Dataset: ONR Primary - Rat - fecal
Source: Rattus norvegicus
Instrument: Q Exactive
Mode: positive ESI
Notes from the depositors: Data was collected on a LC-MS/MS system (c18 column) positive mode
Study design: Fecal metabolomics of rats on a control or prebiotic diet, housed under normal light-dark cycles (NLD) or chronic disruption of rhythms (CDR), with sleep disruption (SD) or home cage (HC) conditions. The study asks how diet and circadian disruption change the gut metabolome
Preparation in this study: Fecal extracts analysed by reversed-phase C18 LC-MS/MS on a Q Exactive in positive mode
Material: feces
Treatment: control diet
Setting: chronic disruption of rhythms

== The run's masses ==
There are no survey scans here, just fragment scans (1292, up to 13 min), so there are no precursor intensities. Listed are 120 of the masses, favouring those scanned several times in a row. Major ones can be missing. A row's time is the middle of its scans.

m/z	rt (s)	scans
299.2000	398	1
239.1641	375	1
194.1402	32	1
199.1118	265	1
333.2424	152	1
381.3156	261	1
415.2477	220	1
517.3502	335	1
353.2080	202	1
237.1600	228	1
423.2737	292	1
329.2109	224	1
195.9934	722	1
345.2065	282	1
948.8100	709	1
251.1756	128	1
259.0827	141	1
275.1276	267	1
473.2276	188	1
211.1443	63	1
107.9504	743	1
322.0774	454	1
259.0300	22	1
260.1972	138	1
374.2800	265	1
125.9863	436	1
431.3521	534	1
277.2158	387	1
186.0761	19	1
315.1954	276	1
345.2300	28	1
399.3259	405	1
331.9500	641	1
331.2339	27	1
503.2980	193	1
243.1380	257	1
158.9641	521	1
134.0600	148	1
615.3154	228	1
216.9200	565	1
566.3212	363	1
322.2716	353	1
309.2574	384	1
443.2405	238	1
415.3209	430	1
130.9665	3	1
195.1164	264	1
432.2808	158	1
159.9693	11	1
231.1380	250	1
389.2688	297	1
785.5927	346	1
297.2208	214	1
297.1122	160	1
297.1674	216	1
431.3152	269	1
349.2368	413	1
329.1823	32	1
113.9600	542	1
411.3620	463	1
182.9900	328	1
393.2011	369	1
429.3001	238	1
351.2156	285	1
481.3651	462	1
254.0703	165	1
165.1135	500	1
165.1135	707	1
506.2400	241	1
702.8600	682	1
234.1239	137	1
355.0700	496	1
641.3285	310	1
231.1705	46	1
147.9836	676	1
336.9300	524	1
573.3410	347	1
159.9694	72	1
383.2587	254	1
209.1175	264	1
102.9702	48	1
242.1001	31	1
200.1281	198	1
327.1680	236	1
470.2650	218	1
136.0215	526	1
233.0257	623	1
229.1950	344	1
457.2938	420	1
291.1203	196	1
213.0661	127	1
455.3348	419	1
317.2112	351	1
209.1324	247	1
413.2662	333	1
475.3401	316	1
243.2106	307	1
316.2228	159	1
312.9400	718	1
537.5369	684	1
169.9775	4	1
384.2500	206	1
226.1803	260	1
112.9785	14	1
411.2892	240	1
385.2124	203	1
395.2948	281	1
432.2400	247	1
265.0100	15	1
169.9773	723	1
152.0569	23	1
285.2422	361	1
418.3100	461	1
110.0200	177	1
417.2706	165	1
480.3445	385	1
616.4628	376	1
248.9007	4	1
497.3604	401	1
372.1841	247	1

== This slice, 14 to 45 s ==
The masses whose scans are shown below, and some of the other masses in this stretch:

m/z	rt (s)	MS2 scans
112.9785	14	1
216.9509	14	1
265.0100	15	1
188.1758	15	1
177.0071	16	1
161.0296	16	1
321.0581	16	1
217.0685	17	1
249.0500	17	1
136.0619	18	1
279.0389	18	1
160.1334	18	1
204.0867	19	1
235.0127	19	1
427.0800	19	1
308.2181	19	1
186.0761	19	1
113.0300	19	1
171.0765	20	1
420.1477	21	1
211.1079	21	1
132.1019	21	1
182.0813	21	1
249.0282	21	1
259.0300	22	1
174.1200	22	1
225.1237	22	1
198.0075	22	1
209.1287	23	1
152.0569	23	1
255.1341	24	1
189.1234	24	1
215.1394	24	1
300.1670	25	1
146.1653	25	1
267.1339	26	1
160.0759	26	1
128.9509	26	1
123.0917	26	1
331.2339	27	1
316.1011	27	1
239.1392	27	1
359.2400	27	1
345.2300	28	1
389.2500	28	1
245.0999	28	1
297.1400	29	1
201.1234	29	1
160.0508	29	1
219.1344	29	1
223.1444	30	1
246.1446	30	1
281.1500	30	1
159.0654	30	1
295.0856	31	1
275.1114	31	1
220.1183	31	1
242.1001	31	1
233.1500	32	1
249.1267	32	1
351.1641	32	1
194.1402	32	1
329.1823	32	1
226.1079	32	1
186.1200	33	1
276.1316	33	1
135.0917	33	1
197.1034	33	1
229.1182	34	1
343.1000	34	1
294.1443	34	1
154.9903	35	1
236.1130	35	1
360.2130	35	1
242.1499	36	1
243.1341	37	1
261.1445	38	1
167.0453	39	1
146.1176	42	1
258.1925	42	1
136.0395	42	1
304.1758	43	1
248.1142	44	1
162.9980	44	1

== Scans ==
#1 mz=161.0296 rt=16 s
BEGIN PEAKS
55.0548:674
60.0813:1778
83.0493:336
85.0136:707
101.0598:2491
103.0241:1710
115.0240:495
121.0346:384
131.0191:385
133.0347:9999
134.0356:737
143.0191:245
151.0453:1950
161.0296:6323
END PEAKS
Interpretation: Likely magnesium adduct ion: MgC4H9O5+. Estimated probability 0.94.

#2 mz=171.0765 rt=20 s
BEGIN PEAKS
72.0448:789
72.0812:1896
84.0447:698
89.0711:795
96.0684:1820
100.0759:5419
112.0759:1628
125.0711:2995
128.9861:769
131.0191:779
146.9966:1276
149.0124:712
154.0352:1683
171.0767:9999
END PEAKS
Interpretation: Ion C7H11N2O3+, likely [M+H]+ of C7H10N2O3; structure open. Estimated probability 0.90.
Ranked candidates for C7H10N2O3 [M+H]+:
1-methyl-5-imidazolelactic acid, Cn1cncc1CC(O)C(=O)O (0.41)
something else (0.59)
Annotated peaks:
m/z 171.0767 C7H11N2O3+ (precursor)
m/z 125.0711 C6H9N2O+ (loss of CH2O2)
m/z 112.0759 C6H10NO+ (loss of CHNO2)
m/z 100.0759 C5H10NO+ (loss of C2HNO2)
m/z 89.0711 C3H9N2O+ (loss of C4H2O2)
m/z 84.0447 C4H6NO+ (loss of C3H5NO2)
m/z 72.0812 C4H10N+ (loss of C3HNO3)
m/z 72.0448 C3H6NO+ (loss of C4H5NO2)

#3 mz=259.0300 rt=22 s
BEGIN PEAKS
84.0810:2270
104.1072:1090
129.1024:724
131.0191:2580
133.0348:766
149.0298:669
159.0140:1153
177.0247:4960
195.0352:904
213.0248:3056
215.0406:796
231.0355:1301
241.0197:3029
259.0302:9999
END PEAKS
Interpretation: Formula only (level 4): ion C10H12ClN2O2S+; adduct uncertain.
Annotated peaks:
m/z 259.0302 C10H12ClN2O2S+ (precursor)
m/z 241.0197 C10H10ClN2OS+ (loss of H2O)
m/z 231.0355 C9H12ClN2OS+ (loss of CO)
m/z 215.0406 C9H12ClN2S+ (loss of CO2)
m/z 213.0248 C9H10ClN2S+ (loss of CH2O2)
m/z 177.0247 C6H10ClN2S+ (loss of C4H2O2)
m/z 159.0140 C9H5NS+•
m/z 149.0298 C8H7NS+•
m/z 84.0810 C5H10N+ (loss of C5H2ClNO2S)

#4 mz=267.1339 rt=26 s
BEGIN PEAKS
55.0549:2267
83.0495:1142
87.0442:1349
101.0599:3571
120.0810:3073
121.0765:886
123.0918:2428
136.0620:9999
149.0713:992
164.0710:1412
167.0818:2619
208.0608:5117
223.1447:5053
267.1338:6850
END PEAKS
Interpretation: Ion formula probably C13H19N2O4+. This ion alone may not settle the call. Estimated probability 0.86.
Annotated peaks:
m/z 267.1338 C13H19N2O4+ (precursor)
m/z 223.1447 C12H19N2O2+ (loss of CO2)
m/z 208.0608 C10H10NO4+ (loss of C3H9N)
m/z 167.0818 C8H11N2O2+ (loss of C5H8O2)
m/z 164.0710 C9H10NO2+ (loss of C4H9NO2)
m/z 149.0713 C8H9N2O+ (loss of C5H10O3)
m/z 123.0918 C7H11N2+ (loss of C6H8O4)
m/z 121.0765 C7H9N2+ (loss of C6H10O4)
m/z 120.0810 C8H10N+ (loss of C5H9NO4)
m/z 101.0599 C5H9O2+ (loss of C8H10N2O2)
m/z 87.0442 C4H7O2+ (loss of C9H12N2O2)
m/z 83.0495 C5H7O+ (loss of C8H12N2O3)
m/z 55.0549 C4H7+

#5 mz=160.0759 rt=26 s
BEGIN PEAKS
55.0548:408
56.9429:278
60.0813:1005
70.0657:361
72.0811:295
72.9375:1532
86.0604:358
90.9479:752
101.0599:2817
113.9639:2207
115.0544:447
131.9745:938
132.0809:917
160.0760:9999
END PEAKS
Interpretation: Ion formula probably C10H10NO+.

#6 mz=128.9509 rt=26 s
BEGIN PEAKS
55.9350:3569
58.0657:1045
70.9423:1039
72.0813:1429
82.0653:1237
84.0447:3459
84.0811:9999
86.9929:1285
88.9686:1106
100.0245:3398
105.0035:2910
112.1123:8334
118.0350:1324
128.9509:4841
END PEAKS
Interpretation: No annotation.

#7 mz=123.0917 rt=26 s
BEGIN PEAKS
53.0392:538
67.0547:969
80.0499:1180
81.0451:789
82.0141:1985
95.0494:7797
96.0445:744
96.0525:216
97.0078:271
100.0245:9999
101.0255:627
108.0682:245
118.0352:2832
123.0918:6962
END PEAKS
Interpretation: Ion formula probably C7H11N2+. A better scan would help confirm this. Some main peaks are unassigned, so the spectrum may be mixed.

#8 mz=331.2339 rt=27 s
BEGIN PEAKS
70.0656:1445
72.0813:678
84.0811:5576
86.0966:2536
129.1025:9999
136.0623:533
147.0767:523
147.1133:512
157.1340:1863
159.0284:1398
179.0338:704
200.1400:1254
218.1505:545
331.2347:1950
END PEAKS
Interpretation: Tentatively alanylisoleucyllysine, CCC(C)C(NC(=O)C(C)N)C(=O)NC(CCCCN)C(=O)O or a related isomer (C15H30N4O4, [M+H]+). Estimated probability 0.52.
Annotated peaks:
m/z 331.2347 C15H31N4O4+ (precursor)
m/z 218.1505 C9H20N3O3+ (loss of C6H11NO)
m/z 200.1400 C9H18N3O2+ (loss of C6H13NO2)
m/z 179.0338 C9H7O4+
m/z 159.0284 C4H5N3O4+•
m/z 157.1340 C8H17N2O+ (loss of C7H14N2O3)
m/z 147.1133 C6H15N2O2+ (loss of C9H16N2O2)
m/z 147.0767 C5H11N2O3+ (loss of C10H20N2O)
m/z 129.1025 C6H13N2O+
m/z 86.0966 C5H12N+
m/z 84.0811 C5H10N+
m/z 72.0813 C4H10N+
m/z 70.0656 C4H8N+

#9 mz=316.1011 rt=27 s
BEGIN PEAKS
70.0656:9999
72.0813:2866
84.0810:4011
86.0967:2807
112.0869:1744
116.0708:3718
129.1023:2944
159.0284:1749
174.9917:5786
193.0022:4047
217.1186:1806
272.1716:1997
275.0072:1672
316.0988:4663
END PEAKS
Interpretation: Tentatively N-Acetylmuramic Acid, CC(=O)NC1C(O)OC(CO)C(O)C1OC(C)C(=O)O or a related isomer (C11H19NO8, [M+Na]+). A better scan would help confirm this. Estimated probability 0.60.
Ranked candidates for C11H19NO8 [M+Na]+:
N-Acetylmuramic Acid, CC(=O)NC1C(O)OC(CO)C(O)C1OC(C)C(=O)O (0.41)
something else (0.59)
Annotated peaks:
m/z 316.0988 C11H19NNaO8+ (precursor)
m/z 159.0284 C6H7O5+ (loss of C5H12NNaO3)
m/z 116.0708 C5H10NO2+
m/z 86.0967 C5H12N+
m/z 84.0810 C5H10N+
m/z 72.0813 C4H10N+
m/z 70.0656 C4H8N+

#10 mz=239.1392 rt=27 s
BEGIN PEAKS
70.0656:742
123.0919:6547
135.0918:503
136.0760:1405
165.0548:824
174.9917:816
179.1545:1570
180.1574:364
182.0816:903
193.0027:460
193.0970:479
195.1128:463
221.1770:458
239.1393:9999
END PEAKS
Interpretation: Ion C12H19N2O3+, likely [M+H]+ of C12H18N2O3; structure open. Estimated probability 0.82.
Ranked candidates for C12H18N2O3 [M+H]+:
NCCCNC(Cc1ccc(O)cc1)C(=O)O (0.37)
something else (0.63)
Annotated peaks:
m/z 239.1393 C12H19N2O3+ (precursor)
m/z 195.1128 C10H15N2O2+ (loss of C2H4O)
m/z 193.0970 C10H13N2O2+ (loss of C2H6O)
m/z 182.0816 C9H12NO3+ (loss of C3H7N)
m/z 165.0548 C9H9O3+ (loss of C3H10N2)
m/z 136.0760 C8H10NO+ (loss of C4H9NO2)
m/z 135.0918 C8H11N2+ (loss of C4H8O3)
m/z 123.0919 C7H11N2+ (loss of C5H8O3)
m/z 70.0656 C4H8N+ (loss of C8H11NO3)

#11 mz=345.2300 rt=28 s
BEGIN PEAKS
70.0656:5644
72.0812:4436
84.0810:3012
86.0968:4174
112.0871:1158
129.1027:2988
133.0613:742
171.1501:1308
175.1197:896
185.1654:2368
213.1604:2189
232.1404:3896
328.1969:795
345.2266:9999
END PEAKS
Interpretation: Fragments with one fitting formula: 171.1501 C9H19N2O+, 129.1027 C6H13N2O+, 112.0871 C5H10N3+, 86.0968 C5H12N+, 84.0810 C5H10N+, 72.0812 C4H10N+, 70.0656 C4H8N+.

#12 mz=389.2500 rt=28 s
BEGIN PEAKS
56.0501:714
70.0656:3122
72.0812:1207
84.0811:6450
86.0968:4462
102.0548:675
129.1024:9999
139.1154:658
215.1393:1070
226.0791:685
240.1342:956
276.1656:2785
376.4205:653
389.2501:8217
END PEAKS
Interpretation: Fragments with one fitting formula: 129.1024 C6H13N2O+, 102.0548 C4H8NO2+, 86.0968 C5H12N+, 84.0811 C5H10N+, 72.0812 C4H10N+, 70.0656 C4H8N+, 56.0501 C3H6N+.

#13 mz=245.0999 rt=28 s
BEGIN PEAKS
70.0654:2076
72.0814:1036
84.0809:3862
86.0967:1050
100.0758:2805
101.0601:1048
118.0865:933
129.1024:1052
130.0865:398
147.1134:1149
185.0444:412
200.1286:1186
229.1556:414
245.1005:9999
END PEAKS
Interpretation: Fragments with one fitting formula: 129.1024 C6H13N2O+, 101.0601 C5H9O2+, 100.0758 C5H10NO+, 86.0967 C5H12N+, 84.0809 C5H10N+, 72.0814 C4H10N+, 70.0654 C4H8N+.

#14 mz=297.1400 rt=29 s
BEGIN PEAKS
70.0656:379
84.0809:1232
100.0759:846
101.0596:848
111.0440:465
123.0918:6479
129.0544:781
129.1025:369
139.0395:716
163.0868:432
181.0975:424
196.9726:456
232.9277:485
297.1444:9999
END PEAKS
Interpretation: Fragments with one fitting formula: 129.1025 C6H13N2O+, 123.0918 C7H11N2+, 101.0596 C5H9O2+, 100.0759 C5H10NO+, 84.0809 C5H10N+, 70.0656 C4H8N+.

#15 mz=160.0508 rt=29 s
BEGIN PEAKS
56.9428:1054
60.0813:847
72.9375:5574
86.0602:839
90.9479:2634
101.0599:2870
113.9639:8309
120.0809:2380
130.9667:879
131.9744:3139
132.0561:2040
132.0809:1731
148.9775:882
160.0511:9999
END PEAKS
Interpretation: Ion formula probably C8H6N3O+. This ion alone may not settle the call.

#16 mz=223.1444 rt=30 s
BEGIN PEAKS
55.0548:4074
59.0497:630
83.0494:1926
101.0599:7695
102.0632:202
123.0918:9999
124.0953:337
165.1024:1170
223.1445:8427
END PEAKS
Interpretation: Ion formula probably C12H19N2O2+. Estimated probability 0.84.
Annotated peaks:
m/z 223.1445 C12H19N2O2+ (precursor)
m/z 165.1024 C9H13N2O+ (loss of C3H6O)
m/z 123.0918 C7H11N2+ (loss of C5H8O2)
m/z 101.0599 C5H9O2+ (loss of C7H10N2)
m/z 83.0494 C5H7O+ (loss of C7H12N2O)
m/z 59.0497 C3H7O+ (loss of C9H12N2O)
m/z 55.0548 C4H7+ (loss of C8H12N2O2)

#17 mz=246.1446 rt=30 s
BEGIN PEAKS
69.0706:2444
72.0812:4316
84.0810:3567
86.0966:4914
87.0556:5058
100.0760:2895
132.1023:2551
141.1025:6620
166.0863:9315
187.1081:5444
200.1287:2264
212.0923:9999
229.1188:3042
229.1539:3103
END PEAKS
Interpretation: Ion C10H20N3O4+, likely [M+H]+ of C10H19N3O4; structure open. Estimated probability 0.93.
Ranked candidates for C10H19N3O4 [M+H]+:
Asparaginyl-Isoleucine, CCC(C)C(NC(=O)C(N)CC(N)=O)C(=O)O (0.18)
Asn-Leu, CC(C)CC(NC(=O)C(N)CC(N)=O)C(=O)O (0.04)
something else (0.78)
Annotated peaks:
m/z 229.1188 C10H17N2O4+ (loss of NH3)
m/z 187.1081 C8H15N2O3+ (loss of C2H5NO)
m/z 166.0863 C9H12NO2+
m/z 141.1025 C7H13N2O+ (loss of C3H7NO3)
m/z 132.1023 C6H14NO2+ (loss of C4H6N2O2)
m/z 100.0760 C5H10NO+ (loss of C5H10N2O3)
m/z 87.0556 C3H7N2O+ (loss of C7H13NO3)
m/z 86.0966 C5H12N+ (loss of C5H8N2O4)
m/z 84.0810 C5H10N+ (loss of C5H10N2O4)
m/z 72.0812 C4H10N+ (loss of C6H10N2O4)
m/z 69.0706 C5H9+ (loss of C5H11N3O4)

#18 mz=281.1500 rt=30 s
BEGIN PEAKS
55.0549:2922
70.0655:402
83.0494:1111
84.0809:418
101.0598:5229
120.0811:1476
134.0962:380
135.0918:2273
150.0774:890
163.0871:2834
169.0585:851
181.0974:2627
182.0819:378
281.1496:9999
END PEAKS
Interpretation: Ion formula probably C14H21N2O4+. This ion alone may not settle the call. Estimated probability 0.87.
Annotated peaks:
m/z 281.1496 C14H21N2O4+ (precursor)
m/z 182.0819 C9H12NO3+ (loss of C5H9NO)
m/z 181.0974 C9H13N2O2+ (loss of C5H8O2)
m/z 163.0871 C9H11N2O+ (loss of C5H10O3)
m/z 135.0918 C8H11N2+ (loss of C6H10O4)
m/z 134.0962 C9H12N+ (loss of C5H9NO4)
m/z 120.0811 C8H10N+ (loss of C6H11NO4)
m/z 101.0598 C5H9O2+ (loss of C9H12N2O2)
m/z 84.0809 C5H10N+ (loss of C9H11NO4)
m/z 83.0494 C5H7O+ (loss of C9H14N2O3)
m/z 70.0655 C4H8N+
m/z 55.0549 C4H7+

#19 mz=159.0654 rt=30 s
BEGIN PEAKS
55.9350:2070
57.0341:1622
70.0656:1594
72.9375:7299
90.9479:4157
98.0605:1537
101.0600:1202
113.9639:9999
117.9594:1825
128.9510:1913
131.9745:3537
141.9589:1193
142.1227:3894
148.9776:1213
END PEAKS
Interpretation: Fragments with one fitting formula: 101.0600 C5H9O2+, 98.0605 C5H8NO+, 57.0341 C3H5O+.

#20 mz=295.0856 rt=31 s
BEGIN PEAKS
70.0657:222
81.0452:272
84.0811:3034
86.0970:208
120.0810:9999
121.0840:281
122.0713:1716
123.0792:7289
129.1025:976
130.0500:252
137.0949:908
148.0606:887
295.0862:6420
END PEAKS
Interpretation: Ion C12H15N4O3S+, likely [M+H]+ of C12H14N4O3S; structure open. Estimated probability 0.70.
Ranked candidates for C12H14N4O3S [M+H]+:
Cc1ncc(Cn2c(C)c(CC(=O)O)sc2=O)c(N)n1 (in silico) (0.13)
something else (0.87)
Annotated peaks:
m/z 295.0862 C12H15N4O3S+ (precursor)
m/z 123.0792 C6H9N3+•
m/z 122.0713 C6H8N3+ (loss of C6H7NO3S)
m/z 120.0810 C8H10N+ (loss of C4H5N3O3S)
m/z 84.0811 C5H10N+

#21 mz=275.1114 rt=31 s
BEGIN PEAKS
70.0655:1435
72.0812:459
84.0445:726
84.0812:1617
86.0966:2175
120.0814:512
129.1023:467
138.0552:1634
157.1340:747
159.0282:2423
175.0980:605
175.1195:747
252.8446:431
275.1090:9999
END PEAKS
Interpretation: Fragments with one fitting formula: 138.0552 C7H8NO2+, 129.1023 C6H13N2O+, 120.0814 C8H10N+, 86.0966 C5H12N+, 84.0812 C5H10N+, 84.0445 C4H6NO+, 72.0812 C4H10N+, 70.0655 C4H8N+.

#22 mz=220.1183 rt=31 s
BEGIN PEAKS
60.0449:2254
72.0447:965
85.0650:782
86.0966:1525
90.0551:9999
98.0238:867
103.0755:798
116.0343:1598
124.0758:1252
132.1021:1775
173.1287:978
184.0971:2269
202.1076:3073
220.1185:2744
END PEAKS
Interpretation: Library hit: pantothenic acid; C9H17NO5; [M+H]+; C(O)(C(=O)NCCC(=O)O)C(C)(C)CO.
Annotated peaks:
m/z 220.1185 C9H18NO5+ (precursor)
m/z 202.1076 C9H16NO4+ (loss of H2O)
m/z 184.0971 C9H14NO3+ (loss of 2 H2O)
m/z 124.0758 C7H10NO+
m/z 116.0343 C4H6NO3+ (loss of C5H12O2)
m/z 103.0755 C5H11O2+ (loss of C4H7NO3)
m/z 98.0238 C4H4NO2+
m/z 90.0551 C3H8NO2+ (loss of C6H10O3)
m/z 86.0966 C5H12N+ (loss of C4H6O5)
m/z 85.0650 C5H9O+ (loss of C4H9NO4)
m/z 72.0447 C3H6NO+ (loss of C6H12O4)

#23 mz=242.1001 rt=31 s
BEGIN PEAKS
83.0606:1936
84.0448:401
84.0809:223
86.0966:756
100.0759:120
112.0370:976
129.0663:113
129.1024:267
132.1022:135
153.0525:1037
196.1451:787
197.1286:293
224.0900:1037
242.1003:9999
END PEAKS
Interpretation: Elutes with scan 22, and the two masses fit one molecule, C9H17NO5, as [M+H]+ there and [M+Na]+ here. [M+Na]+ of C9H17NO5, probably pantothenic acid, CC(C)(CO)C(O)C(=O)NCCC(=O)O. Estimated probability 0.87.
Ranked candidates for C9H17NO5 [M+Na]+:
pantothenic acid, CC(C)(CO)C(O)C(=O)NCCC(=O)O (0.87)
something else (0.13)
Annotated peaks:
m/z 242.1003 C9H17NNaO5+ (precursor)
m/z 224.0900 C9H15NNaO4+ (loss of H2O)
m/z 153.0525 C6H10NaO3+ (loss of C3H7NO2)
m/z 132.1022 C6H14NO2+ (loss of C3H3NaO3)
m/z 112.0370 C3H7NNaO2+ (loss of C6H10O3)
m/z 100.0759 C5H10NO+ (loss of C4H7NaO4)
m/z 86.0966 C5H12N+ (loss of C4H5NaO5)
m/z 84.0809 C5H10N+ (loss of C4H7NaO5)
m/z 84.0448 C4H6NO+ (loss of C5H11NaO4)

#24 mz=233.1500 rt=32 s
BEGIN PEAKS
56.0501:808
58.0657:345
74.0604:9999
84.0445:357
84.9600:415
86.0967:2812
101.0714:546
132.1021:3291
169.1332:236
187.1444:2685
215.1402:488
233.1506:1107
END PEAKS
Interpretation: Ion C10H21N2O4+, likely [M+H]+ of C10H20N2O4; structure open. Estimated probability 0.99. Class: Carboxylic acids and derivatives.
Annotated peaks:
m/z 233.1506 C10H21N2O4+ (precursor)
m/z 215.1402 C10H19N2O3+ (loss of H2O)
m/z 187.1444 C9H19N2O2+ (loss of CH2O2)
m/z 132.1021 C6H14NO2+ (loss of C4H7NO2)
m/z 101.0714 C4H9N2O+ (loss of C6H12O3)
m/z 86.0967 C5H12N+ (loss of C5H9NO4)
m/z 74.0604 C3H8NO+ (loss of C7H13NO3)
m/z 56.0501 C3H6N+ (loss of C7H15NO4)

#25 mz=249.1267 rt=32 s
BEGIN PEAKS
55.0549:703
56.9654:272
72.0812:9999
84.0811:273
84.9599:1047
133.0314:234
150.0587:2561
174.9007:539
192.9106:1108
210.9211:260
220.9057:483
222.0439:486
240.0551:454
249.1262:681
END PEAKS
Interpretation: Tentatively CSCCC(NC(=O)C(N)C(C)C)C(=O)O or a related isomer (C10H20N2O3S, [M+H]+). Estimated probability 0.67. Class: Carboxylic acids and derivatives.
Ranked candidates for C10H20N2O3S [M+H]+:
CSCCC(NC(=O)C(N)C(C)C)C(=O)O (0.49)
something else (0.51)
Annotated peaks:
m/z 249.1262 C10H21N2O3S+ (precursor)
m/z 150.0587 C5H12NO2S+ (loss of C5H9NO)
m/z 72.0812 C4H10N+ (loss of C6H11NO3S)
m/z 55.0549 C4H7+ (loss of C6H14N2O3S)

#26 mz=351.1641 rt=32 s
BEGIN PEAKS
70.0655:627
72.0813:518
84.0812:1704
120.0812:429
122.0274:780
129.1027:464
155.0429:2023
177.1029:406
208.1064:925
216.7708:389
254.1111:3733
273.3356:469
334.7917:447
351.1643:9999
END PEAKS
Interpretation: Tentatively Asn-Val-Pro, CC(C)C(NC(=O)C(N)CC(N)=O)C(=O)N1CCCC1C(=O)O or a related isomer (C14H24N4O5, [M+Na]+). Estimated probability 0.58.
Annotated peaks:
m/z 351.1643 C14H24N4NaO5+ (precursor)
m/z 254.1111 C9H17N3NaO4+ (loss of C5H7NO)
m/z 208.1064 C8H15N3NaO2+ (loss of C6H9NO3)
m/z 177.1029 C10H13N2O+ (loss of C4H11N2NaO4)
m/z 155.0429 C4H8N2NaO3+ (loss of C10H16N2O2)
m/z 129.1027 C6H13N2O+
m/z 120.0812 C8H10N+
m/z 84.0812 C5H10N+
m/z 72.0813 C4H10N+
m/z 70.0655 C4H8N+

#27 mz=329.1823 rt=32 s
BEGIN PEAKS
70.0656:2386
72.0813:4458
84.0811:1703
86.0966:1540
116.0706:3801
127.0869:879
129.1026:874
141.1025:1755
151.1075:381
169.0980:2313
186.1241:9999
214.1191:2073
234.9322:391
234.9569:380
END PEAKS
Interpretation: Appears at about the same time as scan 26, and together they fit one molecule, C14H24N4O5, as [M+Na]+ there and [M+H]+ here. Tentatively Asn-Val-Pro, CC(C)C(NC(=O)C(N)CC(N)=O)C(=O)N1CCCC1C(=O)O or a related isomer (C14H24N4O5, [M+H]+). Estimated probability 0.60.
Annotated peaks:
m/z 214.1191 C9H16N3O3+ (loss of C5H9NO2)
m/z 186.1241 C8H16N3O2+ (loss of C6H9NO3)
m/z 169.0980 C8H13N2O2+ (loss of C6H12N2O3)
m/z 141.1025 C7H13N2O+ (loss of C7H12N2O4)
m/z 129.1026 C6H13N2O+
m/z 127.0869 C6H11N2O+
m/z 116.0706 C5H10NO2+
m/z 86.0966 C5H12N+
m/z 84.0811 C5H10N+
m/z 72.0813 C4H10N+
m/z 70.0656 C4H8N+

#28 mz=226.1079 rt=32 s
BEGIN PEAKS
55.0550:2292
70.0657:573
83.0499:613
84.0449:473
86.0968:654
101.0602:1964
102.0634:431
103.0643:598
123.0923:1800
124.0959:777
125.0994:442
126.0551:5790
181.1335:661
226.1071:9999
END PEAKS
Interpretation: Ion C11H16NO4+, likely [M+H]+ of C11H15NO4; structure open. Estimated probability 0.89.
Ranked candidates for C11H15NO4 [M+H]+:
5-(3-hydroxy-2-methyl-4-oxo-1-pyridinyl)pentanoic acid, Cc1c(O)c(=O)ccn1CCCCC(=O)O (0.09)
Cc1cc(O)cc(=O)n1CCCCC(=O)O (in silico) (0.05)
something else (0.86)
Annotated peaks:
m/z 226.1071 C11H16NO4+ (precursor)
m/z 126.0551 C6H8NO2+ (loss of C5H8O2)
m/z 101.0602 C5H9O2+ (loss of C6H7NO2)
m/z 86.0968 C5H12N+ (loss of C6H4O4)
m/z 84.0449 C4H6NO+ (loss of C7H10O3)
m/z 83.0499 C5H7O+ (loss of C6H9NO3)
m/z 70.0657 C4H8N+ (loss of C7H8O4)
m/z 55.0550 C4H7+ (loss of C7H9NO4)

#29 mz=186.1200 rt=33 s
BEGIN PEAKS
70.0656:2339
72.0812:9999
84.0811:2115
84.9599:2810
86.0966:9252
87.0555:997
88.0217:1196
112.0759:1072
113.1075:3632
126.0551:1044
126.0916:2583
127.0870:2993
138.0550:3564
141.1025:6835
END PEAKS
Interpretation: Fragments with one fitting formula: 113.1075 C6H13N2+, 86.0966 C5H12N+, 72.0812 C4H10N+.

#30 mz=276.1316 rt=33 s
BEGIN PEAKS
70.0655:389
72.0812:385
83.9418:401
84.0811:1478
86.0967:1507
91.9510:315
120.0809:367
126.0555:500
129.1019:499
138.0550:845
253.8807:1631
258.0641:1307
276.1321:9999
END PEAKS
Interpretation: Ion C12H19N3NaO3+, likely [M+Na]+ of C12H19N3O3; structure open. This ion alone may not settle the call. Estimated probability 0.91.
Annotated peaks:
m/z 276.1321 C12H19N3NaO3+ (precursor)
m/z 138.0550 C7H8NO2+ (loss of C5H11N2NaO)
m/z 129.1019 C6H13N2O+ (loss of C6H6NNaO2)
m/z 126.0555 C6H8NO2+ (loss of C6H11N2NaO)
m/z 120.0809 C8H10N+ (loss of C4H9N2NaO3)
m/z 86.0967 C5H12N+ (loss of C7H7N2NaO3)
m/z 84.0811 C5H10N+ (loss of C7H9N2NaO3)
m/z 72.0812 C4H10N+
m/z 70.0655 C4H8N+

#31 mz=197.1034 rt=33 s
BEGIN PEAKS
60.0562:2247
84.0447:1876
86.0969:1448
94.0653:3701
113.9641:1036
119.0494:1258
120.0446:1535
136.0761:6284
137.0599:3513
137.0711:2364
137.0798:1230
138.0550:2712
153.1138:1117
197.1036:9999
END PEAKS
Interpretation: Ion formula probably C8H13N4O2+. Estimated probability 0.75.
Annotated peaks:
m/z 197.1036 C8H13N4O2+ (precursor)
m/z 153.1138 C7H13N4+ (loss of CO2)
m/z 138.0550 C7H8NO2+ (loss of CH5N3)
m/z 137.0711 C7H9N2O+ (loss of CH4N2O)
m/z 120.0446 C7H6NO+ (loss of CH7N3O)
m/z 94.0653 C6H8N+ (loss of C2H5N3O2)
m/z 86.0969 C5H12N+ (loss of C3HN3O2)
m/z 84.0447 C4H6NO+ (loss of C4H7N3O)

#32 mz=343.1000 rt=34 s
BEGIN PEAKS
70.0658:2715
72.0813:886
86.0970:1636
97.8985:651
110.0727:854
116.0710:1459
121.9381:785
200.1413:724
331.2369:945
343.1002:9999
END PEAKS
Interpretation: Fragments with one fitting formula: 116.0710 C5H10NO2+, 86.0970 C5H12N+, 72.0813 C4H10N+, 70.0658 C4H8N+.

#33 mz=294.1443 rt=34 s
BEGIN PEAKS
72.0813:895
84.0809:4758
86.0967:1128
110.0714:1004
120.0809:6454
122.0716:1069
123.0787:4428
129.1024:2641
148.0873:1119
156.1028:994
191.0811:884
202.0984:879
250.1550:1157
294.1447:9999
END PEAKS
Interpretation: Ion formula probably C14H20N3O4+. This ion alone may not settle the call. Estimated probability 0.59.
Annotated peaks:
m/z 294.1447 C14H20N3O4+ (precursor)
m/z 250.1550 C13H20N3O2+ (loss of CO2)
m/z 202.0984 C11H12N3O+ (loss of C3H8O3)
m/z 191.0811 C10H11N2O2+ (loss of C4H9NO2)
m/z 156.1028 C8H14NO2+ (loss of C6H6N2O2)
m/z 148.0873 C8H10N3+ (loss of C6H10O4)
m/z 129.1024 C6H13N2O+ (loss of C8H7NO3)
m/z 123.0787 C6H9N3+•
m/z 122.0716 C6H8N3+ (loss of C8H12O4)
m/z 120.0809 C8H10N+ (loss of C6H10N2O4)
m/z 110.0714 C5H8N3+ (loss of C9H12O4)
m/z 86.0967 C5H12N+
m/z 84.0809 C5H10N+
m/z 72.0813 C4H10N+

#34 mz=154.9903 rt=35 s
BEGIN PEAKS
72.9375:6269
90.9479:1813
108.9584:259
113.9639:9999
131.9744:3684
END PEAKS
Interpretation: Reads as inorganic or metal-containing ion. Estimated probability 0.80.

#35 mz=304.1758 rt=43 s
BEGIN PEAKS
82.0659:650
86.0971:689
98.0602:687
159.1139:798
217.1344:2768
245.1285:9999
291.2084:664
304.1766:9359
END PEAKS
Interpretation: Ion C15H22N5O2+, likely [M+H]+ of C15H21N5O2; structure open. Estimated probability 0.93.
Ranked candidates for C15H21N5O2 [M+H]+:
N=C(N)NCCCC1NC(=O)C(Cc2ccccc2)NC1=O (0.35)
something else (0.65)
Annotated peaks:
m/z 304.1766 C15H22N5O2+ (precursor)
m/z 245.1285 C14H17N2O2+ (loss of CH5N3)
m/z 217.1344 C13H17N2O+ (loss of C2H5N3O)
m/z 159.1139 C7H15N2O2+ (loss of C8H7N3)
m/z 98.0602 C5H8NO+
m/z 86.0971 C5H12N+
m/z 82.0659 C5H8N+

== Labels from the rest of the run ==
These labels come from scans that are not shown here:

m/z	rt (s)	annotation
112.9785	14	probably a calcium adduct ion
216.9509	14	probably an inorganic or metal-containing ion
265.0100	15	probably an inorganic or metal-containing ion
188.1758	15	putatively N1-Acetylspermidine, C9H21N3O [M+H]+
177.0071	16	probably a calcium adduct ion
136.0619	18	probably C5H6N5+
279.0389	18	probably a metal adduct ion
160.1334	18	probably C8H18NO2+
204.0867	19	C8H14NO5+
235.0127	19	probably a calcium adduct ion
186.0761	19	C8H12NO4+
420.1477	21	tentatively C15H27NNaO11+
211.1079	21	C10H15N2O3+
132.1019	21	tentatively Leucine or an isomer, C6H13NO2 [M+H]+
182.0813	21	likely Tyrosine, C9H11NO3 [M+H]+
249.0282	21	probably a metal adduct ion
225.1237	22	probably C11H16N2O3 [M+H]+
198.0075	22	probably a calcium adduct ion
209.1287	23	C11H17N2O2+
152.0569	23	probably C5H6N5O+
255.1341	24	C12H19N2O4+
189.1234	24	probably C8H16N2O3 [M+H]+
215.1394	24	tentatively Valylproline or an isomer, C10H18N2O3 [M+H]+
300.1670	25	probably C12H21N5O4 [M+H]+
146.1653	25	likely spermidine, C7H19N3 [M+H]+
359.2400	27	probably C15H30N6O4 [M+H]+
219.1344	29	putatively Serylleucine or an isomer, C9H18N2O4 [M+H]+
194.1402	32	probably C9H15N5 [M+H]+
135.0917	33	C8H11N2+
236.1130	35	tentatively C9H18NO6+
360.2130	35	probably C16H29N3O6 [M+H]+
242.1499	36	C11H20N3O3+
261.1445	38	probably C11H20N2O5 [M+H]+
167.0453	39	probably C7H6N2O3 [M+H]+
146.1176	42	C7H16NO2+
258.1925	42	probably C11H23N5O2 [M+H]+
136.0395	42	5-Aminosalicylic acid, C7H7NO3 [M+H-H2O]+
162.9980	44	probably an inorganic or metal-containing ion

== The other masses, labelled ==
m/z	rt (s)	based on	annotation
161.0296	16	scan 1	probably a magnesium adduct ion
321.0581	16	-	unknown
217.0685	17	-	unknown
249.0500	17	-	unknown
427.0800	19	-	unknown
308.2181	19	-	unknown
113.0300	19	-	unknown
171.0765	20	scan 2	probably C7H10N2O3 [M+H]+
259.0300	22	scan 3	C10H12ClN2O2S+
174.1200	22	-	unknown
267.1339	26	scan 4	tentatively C13H19N2O4+
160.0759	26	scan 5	tentatively C10H10NO+
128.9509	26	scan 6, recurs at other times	unknown (perhaps background, or a peak's tail)
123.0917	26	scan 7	tentatively C7H11N2+ (the spectrum may be mixed)
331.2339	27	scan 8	tentatively alanylisoleucyllysine or an isomer, C15H30N4O4 [M+H]+
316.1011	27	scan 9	tentatively N-Acetylmuramic Acid or an isomer, C11H19NO8 [M+Na]+
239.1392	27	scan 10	probably C12H18N2O3 [M+H]+
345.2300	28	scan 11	unknown
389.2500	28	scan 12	unknown
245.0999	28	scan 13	unknown
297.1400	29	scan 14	unknown
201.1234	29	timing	probably [M+H-H2O]+ of the molecule that gives 219.1344 (putatively Serylleucine or an isomer)
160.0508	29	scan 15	tentatively C8H6N3O+
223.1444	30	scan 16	tentatively C12H19N2O2+
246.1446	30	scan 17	probably C10H19N3O4 [M+H]+
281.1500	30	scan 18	tentatively C14H21N2O4+
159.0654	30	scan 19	unknown
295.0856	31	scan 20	probably C12H14N4O3S [M+H]+
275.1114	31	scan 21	unknown
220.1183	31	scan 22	putatively pantothenic acid, C9H17NO5 [M+H]+
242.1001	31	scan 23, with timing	probably [M+Na]+ of the molecule that gives 220.1183 (putatively pantothenic acid)
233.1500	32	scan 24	probably C10H20N2O4 [M+H]+
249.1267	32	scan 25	tentatively CSCCC(NC(=O)C(N)C(C)C)C(=O)O or an isomer, C10H20N2O3S [M+H]+
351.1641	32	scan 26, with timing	probably [M+Na]+ of the molecule that gives 329.1823 (tentatively Asn-Val-Pro or an isomer)
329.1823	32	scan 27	tentatively Asn-Val-Pro or an isomer, C14H24N4O5 [M+H]+
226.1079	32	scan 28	probably C11H15NO4 [M+H]+
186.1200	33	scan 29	unknown
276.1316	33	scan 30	probably C12H19N3O3 [M+Na]+
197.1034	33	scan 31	tentatively C8H13N4O2+
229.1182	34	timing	probably [M+H-NH3]+ of the molecule that gives 246.1446 (C10H19N3O4)
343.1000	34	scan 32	unknown
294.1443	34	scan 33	tentatively C14H20N3O4+
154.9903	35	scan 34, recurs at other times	probably an inorganic or metal-containing ion (perhaps background, or a peak's tail)
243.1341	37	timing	probably [M+H-H2O]+ of the molecule that gives 261.1445 (C11H20N2O5)
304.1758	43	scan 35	probably C15H21N5O2 [M+H]+
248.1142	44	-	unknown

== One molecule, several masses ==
- At 29 s, 2 masses probably come from one molecule, putatively Serylleucine or an isomer (C9H18N2O4): 219.1344 [M+H]+ and 201.1234 [M+H-H2O]+.
- At 30 s, 2 masses probably come from one molecule, C10H19N3O4: 246.1446 [M+H]+ and 229.1182 [M+H-NH3]+.
- At 31 s, 2 masses probably come from one molecule, putatively pantothenic acid (C9H17NO5): 220.1183 [M+H]+ and 242.1001 [M+Na]+.
- At 32 s, 2 masses probably come from one molecule, tentatively Asn-Val-Pro or an isomer (C14H24N4O5): 329.1823 [M+H]+ and 351.1641 [M+Na]+.
- At 38 s, 2 masses probably come from one molecule, C11H20N2O5: 261.1445 [M+H]+ and 243.1341 [M+H-H2O]+.